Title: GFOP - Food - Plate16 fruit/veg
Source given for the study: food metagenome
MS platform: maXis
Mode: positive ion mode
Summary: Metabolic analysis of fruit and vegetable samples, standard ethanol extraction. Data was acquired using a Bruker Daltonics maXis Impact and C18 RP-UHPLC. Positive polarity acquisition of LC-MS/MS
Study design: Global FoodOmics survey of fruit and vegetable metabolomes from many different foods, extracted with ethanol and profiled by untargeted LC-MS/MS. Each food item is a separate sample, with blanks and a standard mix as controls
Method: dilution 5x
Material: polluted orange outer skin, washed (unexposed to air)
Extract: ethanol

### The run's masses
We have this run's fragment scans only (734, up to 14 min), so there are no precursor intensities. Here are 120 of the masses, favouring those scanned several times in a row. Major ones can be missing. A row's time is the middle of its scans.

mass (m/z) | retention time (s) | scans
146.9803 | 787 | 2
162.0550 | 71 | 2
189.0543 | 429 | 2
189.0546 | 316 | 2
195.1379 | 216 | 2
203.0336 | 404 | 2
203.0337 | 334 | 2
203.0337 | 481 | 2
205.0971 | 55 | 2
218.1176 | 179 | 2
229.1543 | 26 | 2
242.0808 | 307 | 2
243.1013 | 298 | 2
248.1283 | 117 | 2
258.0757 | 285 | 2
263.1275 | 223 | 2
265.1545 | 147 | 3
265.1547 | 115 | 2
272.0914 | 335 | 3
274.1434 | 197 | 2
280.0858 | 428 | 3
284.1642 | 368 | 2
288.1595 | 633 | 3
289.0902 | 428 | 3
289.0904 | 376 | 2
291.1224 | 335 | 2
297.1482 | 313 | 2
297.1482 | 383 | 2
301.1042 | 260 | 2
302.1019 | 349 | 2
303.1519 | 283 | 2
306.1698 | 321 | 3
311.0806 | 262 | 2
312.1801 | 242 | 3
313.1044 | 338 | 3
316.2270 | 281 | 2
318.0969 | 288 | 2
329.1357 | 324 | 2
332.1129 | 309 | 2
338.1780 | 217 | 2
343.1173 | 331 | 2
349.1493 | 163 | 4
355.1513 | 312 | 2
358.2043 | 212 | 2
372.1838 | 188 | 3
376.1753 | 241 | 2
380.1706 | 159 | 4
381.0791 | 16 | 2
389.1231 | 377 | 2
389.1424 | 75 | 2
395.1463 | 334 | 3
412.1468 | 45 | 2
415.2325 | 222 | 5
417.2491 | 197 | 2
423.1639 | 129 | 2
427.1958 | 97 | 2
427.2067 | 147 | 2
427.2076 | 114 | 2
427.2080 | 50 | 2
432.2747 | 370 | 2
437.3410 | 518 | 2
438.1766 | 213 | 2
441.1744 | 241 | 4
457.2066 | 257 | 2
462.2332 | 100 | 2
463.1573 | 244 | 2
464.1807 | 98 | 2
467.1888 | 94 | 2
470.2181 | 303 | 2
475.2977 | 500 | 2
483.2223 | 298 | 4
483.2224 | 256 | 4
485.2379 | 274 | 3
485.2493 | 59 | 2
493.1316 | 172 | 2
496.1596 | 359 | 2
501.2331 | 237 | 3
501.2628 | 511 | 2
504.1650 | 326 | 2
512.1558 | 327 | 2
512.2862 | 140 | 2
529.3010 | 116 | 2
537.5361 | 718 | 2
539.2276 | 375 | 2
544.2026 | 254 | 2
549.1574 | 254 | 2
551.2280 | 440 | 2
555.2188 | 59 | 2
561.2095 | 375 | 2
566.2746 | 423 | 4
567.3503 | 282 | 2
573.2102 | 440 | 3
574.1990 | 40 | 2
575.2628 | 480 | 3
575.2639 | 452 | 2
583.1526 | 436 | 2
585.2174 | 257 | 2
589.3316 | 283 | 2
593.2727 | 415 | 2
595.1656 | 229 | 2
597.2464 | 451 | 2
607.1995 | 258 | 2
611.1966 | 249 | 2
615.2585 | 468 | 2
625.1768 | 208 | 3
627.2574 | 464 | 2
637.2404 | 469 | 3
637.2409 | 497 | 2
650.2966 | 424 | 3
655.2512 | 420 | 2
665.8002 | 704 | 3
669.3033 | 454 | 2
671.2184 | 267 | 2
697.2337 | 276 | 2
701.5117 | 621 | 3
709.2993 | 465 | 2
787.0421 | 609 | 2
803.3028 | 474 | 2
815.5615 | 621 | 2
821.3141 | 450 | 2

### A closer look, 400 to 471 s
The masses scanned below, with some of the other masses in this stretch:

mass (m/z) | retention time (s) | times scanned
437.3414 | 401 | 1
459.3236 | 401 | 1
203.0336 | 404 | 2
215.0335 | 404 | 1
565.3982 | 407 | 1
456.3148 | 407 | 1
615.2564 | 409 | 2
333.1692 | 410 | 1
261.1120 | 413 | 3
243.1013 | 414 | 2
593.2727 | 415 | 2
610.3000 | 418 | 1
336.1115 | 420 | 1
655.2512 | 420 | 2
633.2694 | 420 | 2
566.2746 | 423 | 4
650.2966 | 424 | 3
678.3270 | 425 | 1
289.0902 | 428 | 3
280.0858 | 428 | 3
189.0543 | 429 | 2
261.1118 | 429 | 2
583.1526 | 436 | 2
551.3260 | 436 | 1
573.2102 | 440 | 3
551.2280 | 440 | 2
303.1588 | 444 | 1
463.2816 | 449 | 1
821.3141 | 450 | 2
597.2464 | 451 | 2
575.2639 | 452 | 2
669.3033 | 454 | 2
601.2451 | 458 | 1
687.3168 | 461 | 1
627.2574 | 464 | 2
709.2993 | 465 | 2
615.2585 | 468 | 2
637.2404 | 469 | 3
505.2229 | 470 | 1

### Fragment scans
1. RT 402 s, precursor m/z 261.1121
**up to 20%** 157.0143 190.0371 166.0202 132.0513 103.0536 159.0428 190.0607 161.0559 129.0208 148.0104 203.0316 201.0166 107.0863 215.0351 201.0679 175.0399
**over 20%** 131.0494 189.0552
[M+H-H2O]+ of C15H18O5; best candidate, uncertain: Meranzin, COc1ccc2ccc(=O)oc2c1CC(O)C(C)(C)O. Another ion of the same compound would help confirm this. (p = 0.51).
Peaks: m/z 103.0536 C8H7+ | m/z 107.0863 C8H11+ | m/z 131.0494 C9H7O+ | m/z 175.0399 C10H7O3+ (C5H10O lost) | m/z 189.0552 C11H9O3+ (C4H8O lost)

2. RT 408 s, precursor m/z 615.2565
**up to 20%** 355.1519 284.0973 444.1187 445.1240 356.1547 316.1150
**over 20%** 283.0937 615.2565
C34H40NaO9+; most likely C34H40O9 as [M+Na]+. No structure assigned. A better scan would help confirm this. (p = 0.73).
Peaks: m/z 283.0937 C15H16NaO4+ | m/z 355.1519 C19H24NaO5+ | m/z 615.2565 precursor

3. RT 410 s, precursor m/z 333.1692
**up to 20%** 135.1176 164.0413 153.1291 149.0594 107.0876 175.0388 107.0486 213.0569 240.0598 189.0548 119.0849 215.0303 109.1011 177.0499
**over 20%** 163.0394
Tentatively Marmin, CC(=CCOc1ccc2ccc(=O)oc2c1)CCC(O)C(C)(C)O or a related isomer (C19H24O5, [M+H]+). (p = 0.51).
Peaks: m/z 135.1176 C10H15+ | m/z 149.0594 C9H9O2+ | m/z 163.0394 C9H7O3+ | m/z 175.0388 C10H7O3+
Candidates for C19H24O5 [M+H]+, with the chance of each: Marmin, CC(=CCOc1ccc2ccc(=O)oc2c1)CCC(O)C(C)(C)O: 0.36 | something else: 0.64

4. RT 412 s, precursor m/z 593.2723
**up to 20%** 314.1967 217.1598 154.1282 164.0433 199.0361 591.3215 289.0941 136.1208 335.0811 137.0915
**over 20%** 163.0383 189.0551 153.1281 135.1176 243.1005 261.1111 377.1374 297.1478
Ion formula probably C34H41O9+. (p = 0.66).
Peaks: m/z 135.1176 C10H15+ | m/z 153.1281 C10H17O+ | m/z 163.0383 C9H7O3+ | m/z 189.0551 C11H9O3+ | m/z 297.1478 C19H21O3+ | m/z 377.1374 C23H21O5+

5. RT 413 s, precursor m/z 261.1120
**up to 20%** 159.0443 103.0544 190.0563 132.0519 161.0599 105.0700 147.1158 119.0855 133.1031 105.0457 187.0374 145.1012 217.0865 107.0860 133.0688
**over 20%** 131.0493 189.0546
The ion is C15H17O4+. (p = 1.00). Class: Coumarins and derivatives.
Peaks: m/z 103.0544 C8H7+ | m/z 105.0700 C8H9+ | m/z 119.0855 C9H11+ | m/z 131.0493 C9H7O+ | m/z 159.0443 C10H7O2+ | m/z 161.0599 C10H9O2+ | m/z 189.0546 C11H9O3+ (C4H8O lost)

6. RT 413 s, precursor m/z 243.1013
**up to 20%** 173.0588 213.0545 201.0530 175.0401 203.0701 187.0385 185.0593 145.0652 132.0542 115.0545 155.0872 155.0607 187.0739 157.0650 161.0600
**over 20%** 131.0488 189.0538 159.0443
The ion is C15H15O3+. (p = 1.00). Class: Coumarins and derivatives.
Peaks: m/z 115.0545 C9H7+ | m/z 131.0488 C9H7O+ | m/z 145.0652 C10H9O+ (C5H6O2 lost) | m/z 157.0650 C11H9O+ (C4H6O2 lost) | m/z 159.0443 C10H7O2+ (C5H8O lost) | m/z 161.0600 C10H9O2+ (C5H6O lost) | m/z 173.0588 C11H9O2+ (C4H6O lost) | m/z 185.0593 C12H9O2+ (C3H6O lost) | m/z 187.0385 C11H7O3+ (C4H8 lost) | m/z 189.0538 C11H9O3+ (C4H6 lost) | m/z 203.0701 C12H11O3+ (C3H4 lost) | m/z 213.0545 C13H9O3+ (C2H6 lost)

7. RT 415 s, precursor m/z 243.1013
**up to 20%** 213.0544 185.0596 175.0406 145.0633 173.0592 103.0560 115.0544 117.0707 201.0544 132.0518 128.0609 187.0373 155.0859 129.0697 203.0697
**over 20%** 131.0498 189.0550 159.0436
The ion is C15H15O3+. (p = 1.00). Class: Coumarins and derivatives.
Peaks: m/z 115.0544 C9H7+ | m/z 117.0707 C9H9+ | m/z 129.0697 C10H9+ | m/z 131.0498 C9H7O+ | m/z 155.0859 C12H11+ (C3H4O3 lost) | m/z 159.0436 C10H7O2+ (C5H8O lost) | m/z 173.0592 C11H9O2+ (C4H6O lost) | m/z 185.0596 C12H9O2+ (C3H6O lost) | m/z 189.0550 C11H9O3+ (C4H6 lost) | m/z 201.0544 C12H9O3+ (C3H6 lost) | m/z 203.0697 C12H11O3+ (C3H4 lost) | m/z 213.0544 C13H9O3+ (C2H6 lost)

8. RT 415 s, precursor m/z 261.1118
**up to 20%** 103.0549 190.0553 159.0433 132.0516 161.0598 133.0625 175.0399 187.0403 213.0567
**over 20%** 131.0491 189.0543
The ion is C15H17O4+. (p = 1.00). Class: Coumarins and derivatives.
Peaks: m/z 103.0549 C8H7+ | m/z 131.0491 C9H7O+ | m/z 159.0433 C10H7O2+ | m/z 161.0598 C10H9O2+ | m/z 189.0543 C11H9O3+ (C4H8O lost)

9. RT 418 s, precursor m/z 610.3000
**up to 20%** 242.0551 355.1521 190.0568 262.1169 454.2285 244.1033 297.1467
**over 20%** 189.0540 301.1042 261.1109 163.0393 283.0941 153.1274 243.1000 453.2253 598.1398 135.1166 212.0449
Ion formula probably C34H44NO9+. Another ion of the same compound would help confirm this.

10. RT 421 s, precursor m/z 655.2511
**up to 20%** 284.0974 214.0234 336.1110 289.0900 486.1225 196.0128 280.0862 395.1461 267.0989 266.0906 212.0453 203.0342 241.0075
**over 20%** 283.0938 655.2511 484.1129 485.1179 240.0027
C36H40NaO10+; most likely C36H40O10 as [M+Na]+. No structure assigned. (p = 0.80).
Peaks: m/z 267.0989 C15H16NaO3+ | m/z 283.0938 C15H16NaO4+ | m/z 289.0900 C10H18NaO8+ | m/z 395.1461 C21H24NaO6+ | m/z 484.1129 C26H21NaO8+• | m/z 655.2511 precursor
Candidates for C36H40O10 [M+Na]+, with the chance of each: COc1ccc2ccc(=O)oc2c1CC1OC2(C=Cc3c(cc4occc4c3OCC=C(C)CCC(O)C(C)(C)O)O2)OC1(C)C (in silico): 0.15 | something else: 0.85

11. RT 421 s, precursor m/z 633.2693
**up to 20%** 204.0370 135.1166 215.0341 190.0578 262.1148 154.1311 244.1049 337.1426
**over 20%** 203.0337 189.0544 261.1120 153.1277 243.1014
Elutes with scan 10, and together they fit one molecule, C36H40O10, as [M+Na]+ there and [M+H]+ here. That would make the ion C36H41O10+.
Peaks: m/z 135.1166 C10H15+ | m/z 153.1277 C10H17O+ | m/z 189.0544 C11H9O3+ | m/z 203.0337 C11H7O4+ | m/z 215.0341 C12H7O4+ | m/z 243.1014 C15H15O3+ | m/z 261.1120 C15H17O4+
Candidates for C36H40O10 [M+H]+, with the chance of each: COc1ccc2ccc(=O)oc2c1CC(O)C(C)(C)OC(CCC(C)=CCOc1c2ccoc2cc2oc(=O)ccc12)C(C)(C)O (in silico): 0.13 | something else: 0.87

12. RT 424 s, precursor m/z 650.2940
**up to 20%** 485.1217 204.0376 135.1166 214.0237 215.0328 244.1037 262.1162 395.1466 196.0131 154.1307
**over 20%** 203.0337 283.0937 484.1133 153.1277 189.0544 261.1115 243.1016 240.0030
Elutes with scan 10, and the two masses fit one molecule, C36H40O10, as [M+Na]+ there and [M+NH4]+ here. That would make the ion C36H44NO10+.
Peaks: m/z 135.1166 C10H15+ | m/z 153.1277 C10H17O+ | m/z 189.0544 C11H9O3+ | m/z 203.0337 C11H7O4+ | m/z 243.1016 C15H15O3+ | m/z 261.1115 C15H17O4+

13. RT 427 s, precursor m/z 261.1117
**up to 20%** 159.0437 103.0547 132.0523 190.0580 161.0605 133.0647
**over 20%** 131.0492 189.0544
The ion is C15H17O4+. (p = 1.00). Class: Coumarins and derivatives.
Peaks: m/z 103.0547 C8H7+ | m/z 131.0492 C9H7O+ | m/z 159.0437 C10H7O2+ | m/z 161.0605 C10H9O2+ | m/z 189.0544 C11H9O3+ (C4H8O lost)

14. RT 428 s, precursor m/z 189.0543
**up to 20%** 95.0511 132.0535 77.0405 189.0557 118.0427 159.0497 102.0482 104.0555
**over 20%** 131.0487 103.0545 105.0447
The ion is C11H9O3+. Possibly formed in the source. (p = 0.97).
Peaks: m/z 103.0545 C8H7+ (C3H2O3 lost) | m/z 131.0487 C9H7O+ (C2H2O2 lost) | m/z 189.0557 precursor

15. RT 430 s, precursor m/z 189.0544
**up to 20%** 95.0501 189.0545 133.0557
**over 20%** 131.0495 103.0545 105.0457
The ion is C11H9O3+. (p = 0.99).
Peaks: m/z 103.0545 C8H7+ (C3H2O3 lost) | m/z 131.0495 C9H7O+ (C2H2O2 lost) | m/z 189.0545 precursor
Candidates for C11H10O4 [M+H-H2O]+, with the chance of each: 8-(hydroxymethyl)-7-methoxy-2H-chromen-2-one, COc1ccc2ccc(=O)oc2c1CO: 0.11 | something else: 0.89

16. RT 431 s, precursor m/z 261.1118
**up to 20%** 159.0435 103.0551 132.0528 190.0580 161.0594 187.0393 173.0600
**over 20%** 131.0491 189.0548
The ion is C15H17O4+. (p = 1.00). Class: Coumarins and derivatives.
Peaks: m/z 103.0551 C8H7+ | m/z 131.0491 C9H7O+ | m/z 159.0435 C10H7O2+ | m/z 161.0594 C10H9O2+ | m/z 189.0548 C11H9O3+ (C4H8O lost)

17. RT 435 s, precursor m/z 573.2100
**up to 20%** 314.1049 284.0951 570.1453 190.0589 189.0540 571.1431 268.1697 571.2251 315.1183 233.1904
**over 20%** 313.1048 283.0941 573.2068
C31H34NaO9+; most likely C31H34O9 as [M+Na]+. No structure assigned. (p = 0.94).
Peaks: m/z 283.0941 C15H16NaO4+ | m/z 313.1048 C16H18NaO5+ | m/z 573.2068 precursor

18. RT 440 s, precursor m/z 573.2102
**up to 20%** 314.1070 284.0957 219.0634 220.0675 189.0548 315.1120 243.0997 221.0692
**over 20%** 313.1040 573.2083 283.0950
C31H34NaO9+; most likely C31H34O9 as [M+Na]+. No structure assigned. (p = 0.95).
Peaks: m/z 219.0634 C10H12NaO4+ | m/z 283.0950 C15H16NaO4+ | m/z 313.1040 C16H18NaO5+ | m/z 573.2083 precursor

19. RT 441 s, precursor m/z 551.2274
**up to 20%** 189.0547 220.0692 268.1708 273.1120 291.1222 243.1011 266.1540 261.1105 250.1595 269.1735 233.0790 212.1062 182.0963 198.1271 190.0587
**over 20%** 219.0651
Appears at about the same time as scan 17, and the two masses fit one molecule, C31H34O9, as [M+Na]+ there and [M+H]+ here. So this ion is probably C31H35O9+.
Peaks: m/z 189.0547 C11H9O3+ | m/z 219.0651 C12H11O4+ | m/z 243.1011 C15H15O3+ | m/z 273.1120 C16H17O4+ | m/z 291.1222 C16H19O5+

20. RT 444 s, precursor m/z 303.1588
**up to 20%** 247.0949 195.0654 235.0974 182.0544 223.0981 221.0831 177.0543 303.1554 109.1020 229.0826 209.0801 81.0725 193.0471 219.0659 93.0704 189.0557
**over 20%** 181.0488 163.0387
C18H23O4+; most likely C18H22O4 as [M+H]+. No structure assigned. (p = 0.93).
Peaks: m/z 109.1020 C8H13+ | m/z 163.0387 C9H7O3+ | m/z 177.0543 C10H9O3+ | m/z 181.0488 C9H9O4+ | m/z 195.0654 C10H11O4+ | m/z 209.0801 C11H13O4+ (C7H10 lost) | m/z 235.0974 C13H15O4+ (C5H8 lost)
Candidates for C18H22O4 [M+H]+, with the chance of each: CC(=O)c1c(O)cc2c(c1O)C=CC(C)(CCC=C(C)C)O2: 0.11 | CC(=O)c1c(O)cc(O)c2c1OC(C)(CCC=C(C)C)C=C2: 0.07 | C=C(C)C1CCC(C)=CC1c1c(O)cc(O)c(C(C)=O)c1O: 0.06 | something else: 0.76

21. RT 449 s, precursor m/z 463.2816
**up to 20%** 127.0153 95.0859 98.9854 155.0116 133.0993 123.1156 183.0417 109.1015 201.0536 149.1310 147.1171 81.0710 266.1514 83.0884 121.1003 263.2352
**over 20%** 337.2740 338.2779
Tentatively CCCCCC=CCC=CCCCCCCCC(=O)OCC(O)COP(=O)(O)OCC or a related isomer (C23H43O7P, [M+H]+). (p = 0.51). Class: Glycerophospholipids. Another ion of the same compound would help confirm this.
Peaks: m/z 95.0859 C7H11+ | m/z 109.1015 C8H13+ | m/z 127.0153 C2H8O4P+ | m/z 147.1171 C11H15+ | m/z 183.0417 C5H12O5P+ | m/z 337.2740 C21H37O3+

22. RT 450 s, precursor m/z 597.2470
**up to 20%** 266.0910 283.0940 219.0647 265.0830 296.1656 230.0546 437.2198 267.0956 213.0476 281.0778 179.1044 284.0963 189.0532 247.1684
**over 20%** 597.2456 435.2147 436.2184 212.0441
C34H38NaO8+; most likely C34H38O8 as [M+Na]+. No structure assigned. (p = 0.97). Class: Coumarins and derivatives.
Peaks: m/z 179.1044 C9H16NaO2+ | m/z 212.0441 C11H9NaO3+• | m/z 219.0647 C12H11O4+ | m/z 265.0830 C15H14NaO3+ | m/z 266.0910 C15H15NaO3+• | m/z 281.0778 C15H14NaO4+ | m/z 283.0940 C15H16NaO4+ | m/z 435.2147 C25H32NaO5+ | m/z 597.2456 precursor

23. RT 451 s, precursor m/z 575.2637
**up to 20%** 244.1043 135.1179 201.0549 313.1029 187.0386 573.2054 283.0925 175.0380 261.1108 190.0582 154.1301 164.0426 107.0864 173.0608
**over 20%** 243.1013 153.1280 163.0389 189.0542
Appears at about the same time as scan 22, and together they fit one molecule, C34H38O8, as [M+Na]+ there and [M+H]+ here. So this ion is probably C34H39O8+.
Peaks: m/z 153.1280 C10H17O+ | m/z 163.0389 C9H7O3+ | m/z 187.0386 C11H7O3+ | m/z 189.0542 C11H9O3+ | m/z 201.0549 C12H9O3+ | m/z 243.1013 C15H15O3+

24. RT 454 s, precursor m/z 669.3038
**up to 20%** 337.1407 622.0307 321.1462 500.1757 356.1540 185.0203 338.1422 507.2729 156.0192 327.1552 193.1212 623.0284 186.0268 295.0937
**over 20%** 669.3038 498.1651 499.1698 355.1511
C38H46NaO9+; most likely C38H46O9 as [M+Na]+. No structure assigned. A better scan would help confirm this. (p = 0.78).
Peaks: m/z 185.0203 C9H6NaO3+ | m/z 321.1462 C19H22NaO3+ | m/z 337.1407 C19H22NaO4+ | m/z 355.1511 C19H24NaO5+ | m/z 498.1651 C28H27NaO7+• | m/z 669.3038 precursor
Candidates for C38H46O9 [M+Na]+, with the chance of each: CC(=CCOc1ccc2ccc(=O)oc2c1)CCC(OC(CCC(C)=CCOc1ccc2ccc(=O)oc2c1)C(C)(C)O)C(C)(C)O (in silico): 0.12 | something else: 0.88

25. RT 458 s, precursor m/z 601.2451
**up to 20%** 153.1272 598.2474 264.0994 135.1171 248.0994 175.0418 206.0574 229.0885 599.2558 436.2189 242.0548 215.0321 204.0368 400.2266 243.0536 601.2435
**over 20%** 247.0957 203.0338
Small ions: 153.1272 C10H17O+, 135.1171 C10H15+.

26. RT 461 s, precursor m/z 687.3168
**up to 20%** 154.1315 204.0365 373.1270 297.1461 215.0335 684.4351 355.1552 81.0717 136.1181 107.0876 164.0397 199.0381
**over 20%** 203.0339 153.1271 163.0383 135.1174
Ion formula probably C40H47O10+. (p = 0.66).
Peaks: m/z 135.1174 C10H15+ | m/z 153.1271 C10H17O+ | m/z 163.0383 C9H7O3+ | m/z 203.0339 C11H7O4+ | m/z 215.0335 C12H7O4+ | m/z 355.1552 C21H23O5+ | m/z 373.1270 C20H21O7+

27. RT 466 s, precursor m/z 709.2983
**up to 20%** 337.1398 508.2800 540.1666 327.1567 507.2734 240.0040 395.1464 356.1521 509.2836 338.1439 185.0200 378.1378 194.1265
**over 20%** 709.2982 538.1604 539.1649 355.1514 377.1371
C40H46NaO10+; most likely C40H46O10 as [M+Na]+. No structure assigned. A better scan would help confirm this. (p = 0.71).
Peaks: m/z 327.1567 C18H24NaO4+ | m/z 355.1514 C19H24NaO5+ | m/z 395.1464 C21H24NaO6+ | m/z 538.1604 C30H27NaO8+• | m/z 709.2982 precursor

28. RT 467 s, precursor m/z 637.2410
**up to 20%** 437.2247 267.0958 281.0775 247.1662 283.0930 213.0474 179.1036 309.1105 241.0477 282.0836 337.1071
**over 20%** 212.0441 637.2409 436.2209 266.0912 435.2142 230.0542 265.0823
Ion formula probably C36H38NaO9+. (p = 0.69).
Peaks: m/z 179.1036 C9H16NaO2+ | m/z 212.0441 C11H9NaO3+• | m/z 230.0542 C11H11NaO4+• | m/z 241.0477 C12H10NaO4+ | m/z 247.1662 C14H24NaO2+ | m/z 266.0912 C15H15NaO3+• | m/z 281.0775 C15H14NaO4+ | m/z 309.1105 C17H18NaO4+ | m/z 337.1071 C20H17O5+ | m/z 435.2142 C25H32NaO5+ | m/z 637.2409 precursor

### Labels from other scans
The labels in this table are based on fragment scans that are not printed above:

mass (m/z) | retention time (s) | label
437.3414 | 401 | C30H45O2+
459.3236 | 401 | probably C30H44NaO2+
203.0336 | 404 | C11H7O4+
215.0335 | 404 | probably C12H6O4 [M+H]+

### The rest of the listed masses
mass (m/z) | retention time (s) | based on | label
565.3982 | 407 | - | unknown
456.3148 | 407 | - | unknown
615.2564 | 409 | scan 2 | probably C34H40O9 [M+Na]+
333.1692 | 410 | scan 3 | tentatively Marmin or an isomer, C19H24O5 [M+H]+
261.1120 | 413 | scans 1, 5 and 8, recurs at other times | tentatively Meranzin, C15H18O5 [M+H-H2O]+ (perhaps background, or a peak's tail)
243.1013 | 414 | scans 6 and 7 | C15H15O3+
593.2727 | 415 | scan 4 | tentatively C34H41O9+
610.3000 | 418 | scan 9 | tentatively C34H44NO9+
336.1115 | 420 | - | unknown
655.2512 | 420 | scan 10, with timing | probably [M+Na]+ of the molecule that gives 650.2966 (C36H40O10)
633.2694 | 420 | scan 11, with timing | probably [M+H]+ of the molecule that gives 650.2966 (C36H40O10)
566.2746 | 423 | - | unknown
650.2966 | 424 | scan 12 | probably C36H40O10 [M+NH4]+
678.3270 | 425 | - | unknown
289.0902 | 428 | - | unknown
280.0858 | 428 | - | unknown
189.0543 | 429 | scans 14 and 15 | probably C11H9O3+
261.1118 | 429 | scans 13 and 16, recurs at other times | C15H17O4+ (perhaps background, or a peak's tail)
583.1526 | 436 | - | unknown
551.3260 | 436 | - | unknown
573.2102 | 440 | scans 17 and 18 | probably C31H34O9 [M+Na]+
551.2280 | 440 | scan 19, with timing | probably [M+H]+ of the molecule that gives 573.2102 (C31H34O9)
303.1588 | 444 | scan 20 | probably C18H22O4 [M+H]+
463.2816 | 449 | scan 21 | tentatively CCCCCC=CCC=CCCCCCCCC(=O)OCC(O)COP(=O)(O)OCC or an isomer, C23H43O7P [M+H]+
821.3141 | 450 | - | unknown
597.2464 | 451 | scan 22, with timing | probably [M+Na]+ of the molecule that gives 575.2639 (C34H38O8)
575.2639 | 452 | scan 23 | probably C34H38O8 [M+H]+
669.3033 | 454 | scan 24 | probably C38H46O9 [M+Na]+
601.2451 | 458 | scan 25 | unknown
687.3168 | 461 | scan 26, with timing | probably [M+H]+ of the molecule that gives 709.2993 (C40H46O10)
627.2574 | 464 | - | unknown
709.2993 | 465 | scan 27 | probably C40H46O10 [M+Na]+
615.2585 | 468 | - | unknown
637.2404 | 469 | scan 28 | tentatively C36H38NaO9+
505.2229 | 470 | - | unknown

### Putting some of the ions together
- At 424 s, 3 masses probably come from one molecule, C36H40O10: 650.2966 [M+NH4]+, 633.2694 [M+H]+ and 655.2512 [M+Na]+.
- At 440 s, 2 masses probably come from one molecule, C31H34O9: 573.2102 [M+Na]+ and 551.2280 [M+H]+.
- At 452 s, 2 masses probably come from one molecule, C34H38O8: 575.2639 [M+H]+ and 597.2464 [M+Na]+.
- At 465 s, 2 masses probably come from one molecule, C40H46O10: 709.2993 [M+Na]+ and 687.3168 [M+H]+.